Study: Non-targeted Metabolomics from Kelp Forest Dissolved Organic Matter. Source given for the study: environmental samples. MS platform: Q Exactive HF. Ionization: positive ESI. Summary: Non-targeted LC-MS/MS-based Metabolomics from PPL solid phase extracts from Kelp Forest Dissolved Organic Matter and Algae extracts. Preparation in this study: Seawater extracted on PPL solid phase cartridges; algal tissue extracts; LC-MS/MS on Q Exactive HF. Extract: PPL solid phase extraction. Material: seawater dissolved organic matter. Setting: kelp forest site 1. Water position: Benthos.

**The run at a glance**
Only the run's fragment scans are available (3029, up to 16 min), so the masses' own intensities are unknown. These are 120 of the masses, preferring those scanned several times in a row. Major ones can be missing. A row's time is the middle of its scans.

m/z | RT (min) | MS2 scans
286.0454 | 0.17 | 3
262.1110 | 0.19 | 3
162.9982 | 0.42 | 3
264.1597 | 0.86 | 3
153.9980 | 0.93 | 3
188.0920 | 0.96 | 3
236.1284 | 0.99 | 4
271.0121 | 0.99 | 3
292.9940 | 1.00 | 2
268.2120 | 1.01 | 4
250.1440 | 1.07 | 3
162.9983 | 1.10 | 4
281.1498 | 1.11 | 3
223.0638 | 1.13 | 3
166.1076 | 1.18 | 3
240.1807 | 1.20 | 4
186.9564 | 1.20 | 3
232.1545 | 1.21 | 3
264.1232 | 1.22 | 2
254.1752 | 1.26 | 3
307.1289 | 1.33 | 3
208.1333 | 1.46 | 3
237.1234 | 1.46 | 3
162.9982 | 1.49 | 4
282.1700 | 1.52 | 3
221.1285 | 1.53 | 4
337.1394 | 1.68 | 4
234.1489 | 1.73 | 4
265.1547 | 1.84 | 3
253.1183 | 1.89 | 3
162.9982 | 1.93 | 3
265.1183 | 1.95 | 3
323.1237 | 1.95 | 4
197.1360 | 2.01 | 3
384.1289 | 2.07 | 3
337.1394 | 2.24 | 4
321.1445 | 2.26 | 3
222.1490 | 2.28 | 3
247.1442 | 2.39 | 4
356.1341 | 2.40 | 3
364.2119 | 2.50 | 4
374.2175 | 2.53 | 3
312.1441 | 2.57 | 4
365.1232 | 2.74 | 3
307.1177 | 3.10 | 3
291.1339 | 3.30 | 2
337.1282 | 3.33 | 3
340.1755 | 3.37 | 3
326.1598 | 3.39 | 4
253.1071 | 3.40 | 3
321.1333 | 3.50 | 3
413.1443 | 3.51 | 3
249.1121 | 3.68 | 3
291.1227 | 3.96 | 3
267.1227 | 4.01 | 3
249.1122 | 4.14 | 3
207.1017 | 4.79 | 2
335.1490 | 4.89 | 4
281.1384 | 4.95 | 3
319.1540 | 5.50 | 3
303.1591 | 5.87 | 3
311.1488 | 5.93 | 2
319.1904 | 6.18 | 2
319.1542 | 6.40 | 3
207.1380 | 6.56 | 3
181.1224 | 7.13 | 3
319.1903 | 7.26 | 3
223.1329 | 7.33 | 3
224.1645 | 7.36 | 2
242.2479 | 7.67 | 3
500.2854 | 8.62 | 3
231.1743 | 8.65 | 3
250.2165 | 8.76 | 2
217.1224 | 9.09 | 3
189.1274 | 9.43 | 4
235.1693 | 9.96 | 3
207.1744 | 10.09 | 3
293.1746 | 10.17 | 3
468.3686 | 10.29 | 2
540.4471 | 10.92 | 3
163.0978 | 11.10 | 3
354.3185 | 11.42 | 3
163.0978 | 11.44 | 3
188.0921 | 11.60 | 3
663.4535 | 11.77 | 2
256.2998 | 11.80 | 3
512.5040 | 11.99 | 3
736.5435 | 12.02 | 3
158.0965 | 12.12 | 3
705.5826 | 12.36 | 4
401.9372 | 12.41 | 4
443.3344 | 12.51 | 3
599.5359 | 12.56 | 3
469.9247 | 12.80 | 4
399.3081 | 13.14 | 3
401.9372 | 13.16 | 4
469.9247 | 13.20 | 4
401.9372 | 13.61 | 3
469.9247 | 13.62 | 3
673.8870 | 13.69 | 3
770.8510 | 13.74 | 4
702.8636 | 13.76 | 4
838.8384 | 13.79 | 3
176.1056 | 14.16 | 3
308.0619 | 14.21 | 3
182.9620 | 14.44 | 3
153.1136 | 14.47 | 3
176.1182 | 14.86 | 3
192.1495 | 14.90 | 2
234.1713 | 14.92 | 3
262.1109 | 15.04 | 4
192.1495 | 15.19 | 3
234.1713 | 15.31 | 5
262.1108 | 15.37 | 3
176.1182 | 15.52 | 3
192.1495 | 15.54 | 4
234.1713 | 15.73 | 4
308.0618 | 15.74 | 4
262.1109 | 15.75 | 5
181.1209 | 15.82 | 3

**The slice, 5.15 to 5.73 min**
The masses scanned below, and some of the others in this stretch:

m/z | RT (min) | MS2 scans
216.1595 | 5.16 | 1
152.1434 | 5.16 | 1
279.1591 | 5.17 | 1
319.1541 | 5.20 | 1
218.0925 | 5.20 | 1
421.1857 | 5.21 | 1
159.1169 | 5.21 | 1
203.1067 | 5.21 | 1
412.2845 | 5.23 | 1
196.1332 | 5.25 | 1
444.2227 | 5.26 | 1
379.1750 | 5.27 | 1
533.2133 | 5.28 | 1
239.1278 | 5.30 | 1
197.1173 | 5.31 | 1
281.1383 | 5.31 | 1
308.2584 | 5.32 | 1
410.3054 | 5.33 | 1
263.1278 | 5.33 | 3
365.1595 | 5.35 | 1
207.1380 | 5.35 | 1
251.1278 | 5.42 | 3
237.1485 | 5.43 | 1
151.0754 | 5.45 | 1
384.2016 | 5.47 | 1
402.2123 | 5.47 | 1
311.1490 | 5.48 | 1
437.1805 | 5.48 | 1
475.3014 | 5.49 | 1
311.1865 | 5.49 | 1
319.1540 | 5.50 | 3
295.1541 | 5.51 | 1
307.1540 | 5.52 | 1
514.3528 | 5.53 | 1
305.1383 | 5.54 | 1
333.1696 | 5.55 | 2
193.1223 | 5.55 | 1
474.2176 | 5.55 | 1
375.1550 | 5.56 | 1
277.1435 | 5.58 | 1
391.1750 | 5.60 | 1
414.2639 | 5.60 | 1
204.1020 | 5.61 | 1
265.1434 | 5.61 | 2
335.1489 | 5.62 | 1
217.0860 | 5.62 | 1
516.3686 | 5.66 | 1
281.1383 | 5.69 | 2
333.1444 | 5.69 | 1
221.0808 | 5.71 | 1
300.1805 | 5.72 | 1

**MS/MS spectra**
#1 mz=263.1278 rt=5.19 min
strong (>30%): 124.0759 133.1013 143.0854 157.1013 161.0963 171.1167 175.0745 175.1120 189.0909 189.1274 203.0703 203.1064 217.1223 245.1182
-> Mass differences fit H2O to 245.1182, CH2O2 to 217.1223, C2H4O2 to 203.1064, C2H2O3 to 189.1274. By mass alone: 157.1013 C12H13+, 133.1013 C10H13+, 124.0759 C7H10NO+.

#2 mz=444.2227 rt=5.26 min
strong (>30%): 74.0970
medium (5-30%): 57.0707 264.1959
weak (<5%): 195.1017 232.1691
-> Best ion formula, uncertain: C21H34NO9+. Estimated probability 0.56.
Annotated peaks:
- 264.1959 = C16H26NO2+ (C5H8O7 lost)
- 195.1017 = C11H15O3+
- 57.0707 = C4H9+

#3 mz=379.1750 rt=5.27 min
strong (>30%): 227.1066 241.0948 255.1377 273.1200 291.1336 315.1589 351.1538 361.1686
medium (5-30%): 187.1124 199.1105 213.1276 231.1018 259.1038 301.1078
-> Ion C20H27O7+, likely [M+H]+ of C20H26O7; structure open. Estimated probability 0.93.
Annotated peaks:
- 315.1589 = C19H23O4+ (CH2O2 + H2O lost)
- 301.1078 = C17H17O5+
- 255.1377 = C17H19O2+ (C3H8O5 lost)
- 231.1018 = C14H15O3+ (C6H12O4 lost)
- 227.1066 = C15H15O2+ (C5H12O5 lost)
- 213.1276 = C15H17O+ (C5H10O6 lost)
- 187.1124 = C13H15O+ (C7H12O6 lost)

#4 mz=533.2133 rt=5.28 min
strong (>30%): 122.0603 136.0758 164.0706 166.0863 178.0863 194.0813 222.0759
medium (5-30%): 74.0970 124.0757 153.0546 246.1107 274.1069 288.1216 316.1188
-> Ion C26H33N2O10+, likely [M+H]+ of C26H32N2O10; structure open. Estimated probability 0.77.
Annotated peaks:
- 316.1188 = C17H18NO5+
- 288.1216 = C13H20O7+•
- 222.0759 = C11H12NO4+
- 194.0813 = C10H12NO3+
- 178.0863 = C10H12NO2+
- 166.0863 = C9H12NO2+
- 164.0706 = C9H10NO2+
- 153.0546 = C8H9O3+
- 136.0758 = C8H10NO+
- 124.0757 = C7H10NO+
- 122.0603 = C7H8NO+
- 74.0970 = C4H12N+
Structure candidates for C26H32N2O10 [M+H]+, most likely first:
- COC(=O)CN(CC(=O)OC)c1ccccc1OCCOc1ccccc1N(CC(=O)OC)CC(=O)OC 0.41
- something else 0.59

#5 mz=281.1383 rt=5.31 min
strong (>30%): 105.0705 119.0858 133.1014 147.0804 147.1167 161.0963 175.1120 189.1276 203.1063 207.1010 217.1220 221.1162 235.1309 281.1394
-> Ion C15H21O5+, likely [M+H]+ of C15H20O5; structure open. Estimated probability 0.85.
Annotated peaks:
- 281.1394 = C15H21O5+ (precursor)
- 217.1220 = C14H17O2+ (CH2O2 + H2O lost)
- 203.1063 = C13H15O2+ (C2H6O3 lost)
- 189.1276 = C13H17O+ (C2H4O4 lost)
- 175.1120 = C12H15O+ (C3H6O4 lost)
- 161.0963 = C11H13O+ (C4H8O4 lost)
- 147.1167 = C11H15+ (C4H6O5 lost)
- 147.0804 = C10H11O+ (C5H10O4 lost)
- 133.1014 = C10H13+ (C5H8O5 lost)
- 119.0858 = C9H11+ (C6H10O5 lost)
- 105.0705 = C8H9+ (C7H12O5 lost)

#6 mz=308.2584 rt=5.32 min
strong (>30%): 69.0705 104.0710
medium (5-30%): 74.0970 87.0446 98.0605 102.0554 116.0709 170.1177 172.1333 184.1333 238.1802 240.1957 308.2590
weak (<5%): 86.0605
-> The ion is C19H34NO2+. Estimated probability 1.00.
Annotated peaks:
- 308.2590 = C19H34NO2+ (precursor)
- 240.1957 = C14H26NO2+ (C5H8 lost)
- 238.1802 = C14H24NO2+ (C5H10 lost)
- 184.1333 = C10H18NO2+ (C9H16 lost)
- 172.1333 = C9H18NO2+ (C10H16 lost)
- 170.1177 = C9H16NO2+ (C10H18 lost)
- 116.0709 = C5H10NO2+ (C14H24 lost)
- 104.0710 = C4H10NO2+
- 102.0554 = C4H8NO2+
- 98.0605 = C5H8NO+
- 87.0446 = C4H7O2+
- 86.0605 = C4H8NO+
- 74.0970 = C4H12N+
- 69.0705 = C5H9+

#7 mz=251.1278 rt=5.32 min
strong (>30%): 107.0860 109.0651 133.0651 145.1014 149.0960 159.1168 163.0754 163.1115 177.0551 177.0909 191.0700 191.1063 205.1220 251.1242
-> Mass differences fit CH2O2 to 205.1220, C2H4O2 to 191.1063. By mass alone: 159.1168 C12H15+, 149.0960 C10H13O+, 145.1014 C11H13+, 109.0651 C7H9O+, 107.0860 C8H11+.

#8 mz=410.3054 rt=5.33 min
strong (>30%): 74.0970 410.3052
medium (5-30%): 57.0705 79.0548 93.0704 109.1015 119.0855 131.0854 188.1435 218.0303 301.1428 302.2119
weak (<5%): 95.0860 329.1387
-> Best ion formula, uncertain: C27H40NO2+. Estimated probability 0.82.
Annotated peaks:
- 410.3052 = C27H40NO2+ (precursor)
- 302.2119 = C19H28NO2+ (C8H12 lost)
- 188.1435 = C13H18N+
- 131.0854 = C10H11+
- 119.0855 = C9H11+
- 109.1015 = C8H13+
- 95.0860 = C7H11+
- 93.0704 = C7H9+
- 79.0548 = C6H7+
- 74.0970 = C4H12N+
- 57.0705 = C4H9+

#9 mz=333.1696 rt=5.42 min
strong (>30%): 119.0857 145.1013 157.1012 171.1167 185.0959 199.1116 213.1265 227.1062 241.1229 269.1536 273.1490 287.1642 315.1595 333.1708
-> The ion is C19H25O5+. Estimated probability 0.99.
Annotated peaks:
- 333.1708 = C19H25O5+ (precursor)
- 315.1595 = C19H23O4+ (H2O lost)
- 287.1642 = C18H23O3+ (CH2O2 lost)
- 273.1490 = C17H21O3+ (C2H4O2 lost)
- 269.1536 = C18H21O2+ (CH2O2 + H2O lost)
- 241.1229 = C16H17O2+ (C3H8O3 lost)
- 199.1116 = C14H15O+ (C5H10O4 lost)
- 185.0959 = C13H13O+ (C6H12O4 lost)
- 171.1167 = C13H15+ (C6H10O5 lost)
- 157.1012 = C12H13+ (C7H12O5 lost)
- 145.1013 = C11H13+ (C8H12O5 lost)
- 119.0857 = C9H11+

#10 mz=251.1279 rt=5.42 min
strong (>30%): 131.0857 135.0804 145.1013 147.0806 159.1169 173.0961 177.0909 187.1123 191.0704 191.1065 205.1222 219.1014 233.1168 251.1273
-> Ion C14H19O4+, likely [M+H]+ of C14H18O4; structure open. Estimated probability 0.87.
Annotated peaks:
- 251.1273 = C14H19O4+ (precursor)
- 233.1168 = C14H17O3+ (H2O lost)
- 219.1014 = C13H15O3+ (CH4O lost)
- 205.1222 = C13H17O2+ (CH2O2 lost)
- 191.1065 = C12H15O2+ (C2H4O2 lost)
- 191.0704 = C11H11O3+ (C3H8O lost)
- 187.1123 = C13H15O+ (CH2O2 + H2O lost)
- 177.0909 = C11H13O2+ (C3H6O2 lost)
- 173.0961 = C12H13O+ (C2H6O3 lost)
- 159.1169 = C12H15+ (C2H4O4 lost)
- 147.0806 = C10H11O+ (C4H8O3 lost)
- 145.1013 = C11H13+ (C3H6O4 lost)
- 135.0804 = C9H11O+ (C5H8O3 lost)
- 131.0857 = C10H11+ (C4H8O4 lost)

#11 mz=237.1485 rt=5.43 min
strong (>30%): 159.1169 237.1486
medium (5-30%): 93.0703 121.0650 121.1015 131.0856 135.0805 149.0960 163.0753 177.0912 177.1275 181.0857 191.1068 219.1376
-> Ion C14H21O3+, likely [M+H]+ of C14H20O3; structure open. Estimated probability 0.89.
Annotated peaks:
- 237.1486 = C14H21O3+ (precursor)
- 219.1376 = C14H19O2+ (H2O lost)
- 191.1068 = C12H15O2+ (C2H6O lost)
- 181.0857 = C10H13O3+ (C4H8 lost)
- 177.1275 = C12H17O+ (C2H4O2 lost)
- 177.0912 = C11H13O2+ (C3H8O lost)
- 163.0753 = C10H11O2+ (C4H10O lost)
- 159.1169 = C12H15+ (C2H6O3 lost)
- 149.0960 = C10H13O+ (C4H8O2 lost)
- 135.0805 = C9H11O+ (C5H10O2 lost)
- 131.0856 = C10H11+ (C4H10O3 lost)
- 121.1015 = C9H13+ (C5H8O3 lost)
- 121.0650 = C8H9O+ (C6H12O2 lost)
- 93.0703 = C7H9+ (C7H12O3 lost)

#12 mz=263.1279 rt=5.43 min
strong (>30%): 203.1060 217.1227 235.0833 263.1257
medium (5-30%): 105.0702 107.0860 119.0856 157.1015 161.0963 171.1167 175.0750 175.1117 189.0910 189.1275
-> Ion C15H19O4+, likely [M+H]+ of C15H18O4; structure open. Estimated probability 0.84.
Annotated peaks:
- 263.1257 = C15H19O4+ (precursor)
- 217.1227 = C14H17O2+ (CH2O2 lost)
- 189.1275 = C13H17O+ (C2H2O3 lost)
- 189.0910 = C12H13O2+ (C3H6O2 lost)
- 175.1117 = C12H15O+ (C3H4O3 lost)
- 175.0750 = C11H11O2+ (C4H8O2 lost)
- 171.1167 = C13H15+ (C2H4O4 lost)
- 161.0963 = C11H13O+ (C4H6O3 lost)
- 157.1015 = C12H13+ (C3H6O4 lost)
- 119.0856 = C9H11+ (C6H8O4 lost)
- 107.0860 = C8H11+ (C7H8O4 lost)
- 105.0702 = C8H9+ (C7H10O4 lost)

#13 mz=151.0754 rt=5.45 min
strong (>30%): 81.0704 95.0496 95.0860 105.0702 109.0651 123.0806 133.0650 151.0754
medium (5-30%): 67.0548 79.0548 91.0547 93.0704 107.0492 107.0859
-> The ion is C9H11O2+. Estimated probability 1.00.
Annotated peaks:
- 151.0754 = C9H11O2+ (precursor)
- 133.0650 = C9H9O+ (H2O lost)
- 123.0806 = C8H11O+ (CO lost)
- 109.0651 = C7H9O+ (C2H2O lost)
- 107.0859 = C8H11+ (CO2 lost)
- 107.0492 = C7H7O+ (C2H4O lost)
- 105.0702 = C8H9+ (CH2O2 lost)
- 95.0860 = C7H11+ (C2O2 lost)
- 95.0496 = C6H7O+ (C3H4O lost)
- 93.0704 = C7H9+ (C2H2O2 lost)
- 91.0547 = C7H7+ (C2H4O2 lost)
- 81.0704 = C6H9+ (C3H2O2 lost)
- 79.0548 = C6H7+ (C3H4O2 lost)
- 67.0548 = C5H7+ (C4H4O2 lost)

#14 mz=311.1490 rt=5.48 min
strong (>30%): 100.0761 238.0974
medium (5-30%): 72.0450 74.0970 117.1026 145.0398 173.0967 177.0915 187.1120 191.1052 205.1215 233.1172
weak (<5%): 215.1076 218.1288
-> The ion is C16H23O6+. A better scan would help confirm this.

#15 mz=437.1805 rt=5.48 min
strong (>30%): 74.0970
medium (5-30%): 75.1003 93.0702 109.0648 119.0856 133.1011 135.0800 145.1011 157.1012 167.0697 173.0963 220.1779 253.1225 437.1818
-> Best ion formula, uncertain: C22H29O9+. This ion alone may not settle the call. Estimated probability 0.57.
Annotated peaks:
- 437.1818 = C22H29O9+ (precursor)
- 253.1225 = C17H17O2+ (C5H12O7 lost)
- 173.0963 = C12H13O+
- 157.1012 = C12H13+
- 145.1011 = C11H13+
- 135.0800 = C9H11O+
- 133.1011 = C10H13+
- 119.0856 = C9H11+
- 109.0648 = C7H9O+
- 93.0702 = C7H9+

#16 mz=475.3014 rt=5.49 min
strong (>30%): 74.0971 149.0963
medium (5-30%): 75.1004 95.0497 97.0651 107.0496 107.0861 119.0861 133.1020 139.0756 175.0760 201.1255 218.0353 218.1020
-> By mass alone: 149.0963 C10H13O+, 139.0756 C8H11O2+, 119.0861 C9H11+, 107.0861 C8H11+, 107.0496 C7H7O+, 97.0651 C6H9O+, 95.0497 C6H7O+, 74.0971 C4H12N+.

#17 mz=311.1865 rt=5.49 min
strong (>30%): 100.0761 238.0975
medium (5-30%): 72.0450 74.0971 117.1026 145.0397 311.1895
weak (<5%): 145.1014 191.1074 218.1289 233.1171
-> Ion C18H23N4O+, likely [M+H]+ of C18H22N4O; structure open. Estimated probability 0.80.
Annotated peaks:
- 311.1895 = C18H23N4O+ (precursor)
- 238.0975 = C14H12N3O+ (C4H11N lost)
- 218.1289 = C12H16N3O+ (C6H7N lost)
- 145.1014 = C11H13+ (C7H10N4O lost)
- 145.0397 = C8H5N2O+ (C10H18N2 lost)
- 117.1026 = C5H13N2O+ (C13H10N2 lost)
- 100.0761 = C5H10NO+
- 74.0971 = C4H12N+
- 72.0450 = C3H6NO+
Structure candidates for C18H22N4O [M+H]+, most likely first:
- CCN(CC)C(=O)NC(=Nc1ccccc1)Nc1ccccc1 (in silico) 0.15
- something else 0.85

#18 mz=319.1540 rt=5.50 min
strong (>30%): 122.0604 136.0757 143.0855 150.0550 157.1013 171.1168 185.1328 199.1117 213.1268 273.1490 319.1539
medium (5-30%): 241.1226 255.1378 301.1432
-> The ion is C18H23O5+. Estimated probability 0.99.
Annotated peaks:
- 319.1539 = C18H23O5+ (precursor)
- 301.1432 = C18H21O4+ (H2O lost)
- 273.1490 = C17H21O3+ (CH2O2 lost)
- 255.1378 = C17H19O2+ (CH2O2 + H2O lost)
- 241.1226 = C16H17O2+ (C2H6O3 lost)
- 199.1117 = C14H15O+ (C4H8O4 lost)
- 185.1328 = C14H17+ (C4H6O5 lost)
- 171.1168 = C13H15+ (C5H8O5 lost)
- 157.1013 = C12H13+ (C6H10O5 lost)
- 143.0855 = C11H11+ (C7H12O5 lost)

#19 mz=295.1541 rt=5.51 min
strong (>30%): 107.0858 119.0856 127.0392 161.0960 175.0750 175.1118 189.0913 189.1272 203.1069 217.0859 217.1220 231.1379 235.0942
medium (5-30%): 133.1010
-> Ion C16H23O5+, likely [M+H]+ of C16H22O5; structure open. Estimated probability 0.83.
Annotated peaks:
- 231.1379 = C15H19O2+ (CH2O2 + H2O lost)
- 217.1220 = C14H17O2+ (C2H6O3 lost)
- 217.0859 = C13H13O3+
- 203.1069 = C13H15O2+ (C3H8O3 lost)
- 189.1272 = C13H17O+ (C3H6O4 lost)
- 189.0913 = C12H13O2+ (C4H10O3 lost)
- 175.1118 = C12H15O+ (C4H8O4 lost)
- 175.0750 = C11H11O2+ (C5H12O3 lost)
- 161.0960 = C11H13O+ (C5H10O4 lost)
- 133.1010 = C10H13+ (C6H10O5 lost)
- 127.0392 = C6H7O3+ (C10H16O2 lost)
- 119.0856 = C9H11+ (C7H12O5 lost)
- 107.0858 = C8H11+ (C8H12O5 lost)

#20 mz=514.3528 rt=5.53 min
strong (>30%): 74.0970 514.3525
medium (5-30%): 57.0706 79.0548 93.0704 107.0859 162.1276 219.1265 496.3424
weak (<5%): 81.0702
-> The ion is C31H48NO5+. Estimated probability 0.97.
Annotated peaks:
- 514.3525 = C31H48NO5+ (precursor)
- 496.3424 = C31H46NO4+ (H2O lost)
- 162.1276 = C11H16N+
- 107.0859 = C8H11+
- 93.0704 = C7H9+
- 81.0702 = C6H9+
- 79.0548 = C6H7+
- 74.0970 = C4H12N+
- 57.0706 = C4H9+

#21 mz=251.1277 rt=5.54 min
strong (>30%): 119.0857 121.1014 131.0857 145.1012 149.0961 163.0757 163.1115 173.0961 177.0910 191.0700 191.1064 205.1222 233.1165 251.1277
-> Ion C14H19O4+, likely [M+H]+ of C14H18O4; structure open. Estimated probability 0.87.
Annotated peaks:
- 251.1277 = C14H19O4+ (precursor)
- 205.1222 = C13H17O2+ (CH2O2 lost)
- 191.1064 = C12H15O2+ (C2H4O2 lost)
- 191.0700 = C11H11O3+ (C3H8O lost)
- 177.0910 = C11H13O2+ (C3H6O2 lost)
- 173.0961 = C12H13O+ (C2H6O3 lost)
- 163.1115 = C11H15O+ (C3H4O3 lost)
- 163.0757 = C10H11O2+ (C4H8O2 lost)
- 149.0961 = C10H13O+ (C4H6O3 lost)
- 145.1012 = C11H13+ (C3H6O4 lost)
- 131.0857 = C10H11+ (C4H8O4 lost)
- 121.1014 = C9H13+ (C5H6O4 lost)
- 119.0857 = C9H11+ (C5H8O4 lost)

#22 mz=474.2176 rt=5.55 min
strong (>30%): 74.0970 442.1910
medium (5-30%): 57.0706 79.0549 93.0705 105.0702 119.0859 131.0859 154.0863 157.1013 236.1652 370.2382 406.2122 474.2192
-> By mass alone: 157.1013 C12H13+, 154.0863 C8H12NO2+, 131.0859 C10H11+, 119.0859 C9H11+, 105.0702 C8H9+, 93.0705 C7H9+, 79.0549 C6H7+, 74.0970 C4H12N+.

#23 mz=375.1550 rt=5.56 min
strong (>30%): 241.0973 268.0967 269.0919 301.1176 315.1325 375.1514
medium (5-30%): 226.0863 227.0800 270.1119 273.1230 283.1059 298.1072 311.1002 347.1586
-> Unknown.

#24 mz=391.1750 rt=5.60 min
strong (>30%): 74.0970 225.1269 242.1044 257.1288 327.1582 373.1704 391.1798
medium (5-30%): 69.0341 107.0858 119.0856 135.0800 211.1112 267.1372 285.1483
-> Mass differences fit C6H12O6 to 211.1112. By mass alone: 119.0856 C9H11+, 107.0858 C8H11+, 74.0970 C4H12N+, 69.0341 C4H5O+.

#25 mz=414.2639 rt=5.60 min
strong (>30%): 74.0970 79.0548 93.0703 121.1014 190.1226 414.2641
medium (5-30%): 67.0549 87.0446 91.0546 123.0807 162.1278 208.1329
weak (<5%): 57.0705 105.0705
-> Best ion formula, uncertain: C25H36NO4+. Estimated probability 0.79.
Annotated peaks:
- 414.2641 = C25H36NO4+ (precursor)
- 208.1329 = C12H18NO2+
- 190.1226 = C12H16NO+
- 162.1278 = C11H16N+
- 123.0807 = C8H11O+
- 121.1014 = C9H13+
- 105.0705 = C8H9+
- 93.0703 = C7H9+
- 91.0546 = C7H7+
- 87.0446 = C4H7O2+
- 79.0548 = C6H7+
- 74.0970 = C4H12N+
- 67.0549 = C5H7+
- 57.0705 = C4H9+

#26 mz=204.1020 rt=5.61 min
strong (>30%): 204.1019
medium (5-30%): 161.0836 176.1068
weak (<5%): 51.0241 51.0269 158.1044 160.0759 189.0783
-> The ion is C12H14NO2+. Estimated probability 1.00.
Annotated peaks:
- 204.1019 = C12H14NO2+ (precursor)
- 189.0783 = C11H11NO2+•
- 176.1068 = C11H14NO+ (CO lost)
- 161.0836 = C10H11NO+•
- 160.0759 = C10H10NO+ (C2H4O lost)

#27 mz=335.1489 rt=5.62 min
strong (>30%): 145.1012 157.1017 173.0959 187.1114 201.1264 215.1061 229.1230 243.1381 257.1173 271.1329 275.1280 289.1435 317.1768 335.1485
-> Ion C18H23O6+, likely [M+H]+ of C18H22O6; structure open. Estimated probability 0.73.
Annotated peaks:
- 335.1485 = C18H23O6+ (precursor)
- 289.1435 = C17H21O4+ (CH2O2 lost)
- 275.1280 = C16H19O4+ (C2H4O2 lost)
- 271.1329 = C17H19O3+ (CH2O2 + H2O lost)
- 257.1173 = C16H17O3+ (C2H6O3 lost)
- 243.1381 = C16H19O2+ (C2H4O4 lost)
- 229.1230 = C15H17O2+ (C3H6O4 lost)
- 187.1114 = C13H15O+ (C5H8O5 lost)
- 173.0959 = C12H13O+ (C6H10O5 lost)
- 157.1017 = C12H13+ (C6H10O6 lost)
- 145.1012 = C11H13+ (C7H10O6 lost)

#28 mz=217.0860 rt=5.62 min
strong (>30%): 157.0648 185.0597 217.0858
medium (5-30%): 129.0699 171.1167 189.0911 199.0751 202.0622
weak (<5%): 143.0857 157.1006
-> Ion C13H13O3+, likely [M+H]+ of C13H12O3; structure open. Estimated probability 0.94.
Annotated peaks:
- 217.0858 = C13H13O3+ (precursor)
- 199.0751 = C13H11O2+ (H2O lost)
- 189.0911 = C12H13O2+ (CO lost)
- 185.0597 = C12H9O2+ (CH4O lost)
- 157.0648 = C11H9O+ (C2H4O2 lost)
- 143.0857 = C11H11+ (C2H2O3 lost)
- 129.0699 = C10H9+ (C3H4O3 lost)

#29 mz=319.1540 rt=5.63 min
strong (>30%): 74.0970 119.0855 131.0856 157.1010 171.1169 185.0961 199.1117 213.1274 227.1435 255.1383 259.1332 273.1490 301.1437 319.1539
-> Ion C18H23O5+, likely [M+H]+ of C18H22O5; structure open. Estimated probability 0.82.
Annotated peaks:
- 319.1539 = C18H23O5+ (precursor)
- 301.1437 = C18H21O4+ (H2O lost)
- 273.1490 = C17H21O3+ (CH2O2 lost)
- 259.1332 = C16H19O3+ (C2H4O2 lost)
- 255.1383 = C17H19O2+ (CH2O2 + H2O lost)
- 227.1435 = C16H19O+ (C2H4O4 lost)
- 213.1274 = C15H17O+ (C3H6O4 lost)
- 199.1117 = C14H15O+ (C4H8O4 lost)
- 185.0961 = C13H13O+ (C5H10O4 lost)
- 171.1169 = C13H15+ (C5H8O5 lost)
- 157.1010 = C12H13+ (C6H10O5 lost)
- 131.0856 = C10H11+ (C8H12O5 lost)
- 119.0855 = C9H11+

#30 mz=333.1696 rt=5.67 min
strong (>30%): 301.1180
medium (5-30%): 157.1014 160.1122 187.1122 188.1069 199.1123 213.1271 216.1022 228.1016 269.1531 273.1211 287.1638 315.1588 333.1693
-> Appears at about the same time as scan 17, and together they fit one molecule, C18H22N4O, as [M+H]+ there and [M+Na]+ here. Without that clue: The ion is C19H25O5+. Much of the strong signal is not assigned to this ion.

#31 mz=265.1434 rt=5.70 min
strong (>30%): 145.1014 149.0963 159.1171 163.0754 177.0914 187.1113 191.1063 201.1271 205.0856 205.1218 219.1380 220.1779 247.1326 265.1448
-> Tentatively CC(C(=O)O)=C1CCC2(C)CCC(=O)C(C)C2C1=O or a related isomer (C15H20O4, [M+H]+). Estimated probability 0.51.
Annotated peaks:
- 265.1448 = C15H21O4+ (precursor)
- 247.1326 = C15H19O3+ (H2O lost)
- 219.1380 = C14H19O2+ (CH2O2 lost)
- 205.1218 = C13H17O2+ (C2H4O2 lost)
- 205.0856 = C12H13O3+ (C3H8O lost)
- 201.1271 = C14H17O+ (CH2O2 + H2O lost)
- 191.1063 = C12H15O2+ (C3H6O2 lost)
- 187.1113 = C13H15O+ (C2H6O3 lost)
- 177.0914 = C11H13O2+ (C4H8O2 lost)
- 163.0754 = C10H11O2+ (C5H10O2 lost)
- 159.1171 = C12H15+ (C3H6O4 lost)
- 149.0963 = C10H13O+ (C5H8O3 lost)
- 145.1014 = C11H13+ (C4H8O4 lost)

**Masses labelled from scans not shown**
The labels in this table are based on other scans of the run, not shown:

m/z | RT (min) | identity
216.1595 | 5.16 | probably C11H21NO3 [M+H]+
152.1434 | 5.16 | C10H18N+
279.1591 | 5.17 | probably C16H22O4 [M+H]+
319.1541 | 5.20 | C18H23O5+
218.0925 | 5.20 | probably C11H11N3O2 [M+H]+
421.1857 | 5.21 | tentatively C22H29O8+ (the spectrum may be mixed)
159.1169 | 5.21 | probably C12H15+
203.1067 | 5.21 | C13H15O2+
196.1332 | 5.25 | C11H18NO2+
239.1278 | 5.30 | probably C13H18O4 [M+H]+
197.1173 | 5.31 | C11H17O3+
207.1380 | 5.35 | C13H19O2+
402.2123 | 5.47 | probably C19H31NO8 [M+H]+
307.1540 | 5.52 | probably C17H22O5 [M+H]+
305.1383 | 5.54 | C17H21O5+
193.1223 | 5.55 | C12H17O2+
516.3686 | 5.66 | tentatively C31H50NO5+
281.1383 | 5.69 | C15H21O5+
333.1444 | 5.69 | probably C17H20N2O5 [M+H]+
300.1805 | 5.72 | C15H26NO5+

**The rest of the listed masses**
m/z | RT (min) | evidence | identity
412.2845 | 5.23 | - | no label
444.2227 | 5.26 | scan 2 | tentatively C21H34NO9+
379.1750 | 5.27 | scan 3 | probably C20H26O7 [M+H]+
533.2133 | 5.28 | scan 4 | probably C26H32N2O10 [M+H]+
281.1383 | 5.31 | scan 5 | probably C15H20O5 [M+H]+
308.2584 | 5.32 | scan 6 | C19H34NO2+
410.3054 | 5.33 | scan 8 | tentatively C27H40NO2+
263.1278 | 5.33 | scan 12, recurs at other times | probably C15H18O4 [M+H]+ (perhaps background, or a peak's tail)
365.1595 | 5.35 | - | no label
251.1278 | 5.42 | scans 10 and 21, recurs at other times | probably C14H18O4 [M+H]+ (perhaps background, or a peak's tail)
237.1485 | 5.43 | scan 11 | probably C14H20O3 [M+H]+
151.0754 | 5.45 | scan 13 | C9H11O2+
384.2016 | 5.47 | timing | probably [M+H-H2O]+ of the molecule that gives 402.2123 (C19H31NO8)
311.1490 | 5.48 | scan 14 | probably C16H23O6+
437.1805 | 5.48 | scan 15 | tentatively C22H29O9+
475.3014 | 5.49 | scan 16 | no label
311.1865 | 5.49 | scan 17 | probably C18H22N4O [M+H]+
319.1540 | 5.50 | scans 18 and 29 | probably C18H22O5 [M+H]+
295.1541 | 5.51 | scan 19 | probably C16H22O5 [M+H]+
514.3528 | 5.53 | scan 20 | C31H48NO5+
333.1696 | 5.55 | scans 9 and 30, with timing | C19H25O5+, though it may just be [M+Na]+ of the molecule that gives 311.1865 (C18H22N4O)
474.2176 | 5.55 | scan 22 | no label
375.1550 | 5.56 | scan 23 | no label
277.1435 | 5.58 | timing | probably [M+H-H2O]+ of the molecule that gives 295.1541 (C16H22O5)
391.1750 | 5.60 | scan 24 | no label
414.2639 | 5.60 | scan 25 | tentatively C25H36NO4+
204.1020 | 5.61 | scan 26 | C12H14NO2+
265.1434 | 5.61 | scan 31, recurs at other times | tentatively CC(C(=O)O)=C1CCC2(C)CCC(=O)C(C)C2C1=O or an isomer, C15H20O4 [M+H]+ (perhaps background, or a peak's tail)
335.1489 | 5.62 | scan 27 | probably C18H22O6 [M+H]+
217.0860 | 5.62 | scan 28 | probably C13H12O3 [M+H]+
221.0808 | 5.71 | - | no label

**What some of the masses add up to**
- At 5.47 min, 2 masses probably come from one molecule, C19H31NO8: 402.2123 [M+H]+ and 384.2016 [M+H-H2O]+.
- At 5.51 min, 2 masses probably come from one molecule, C16H22O5: 295.1541 [M+H]+ and 277.1435 [M+H-H2O]+.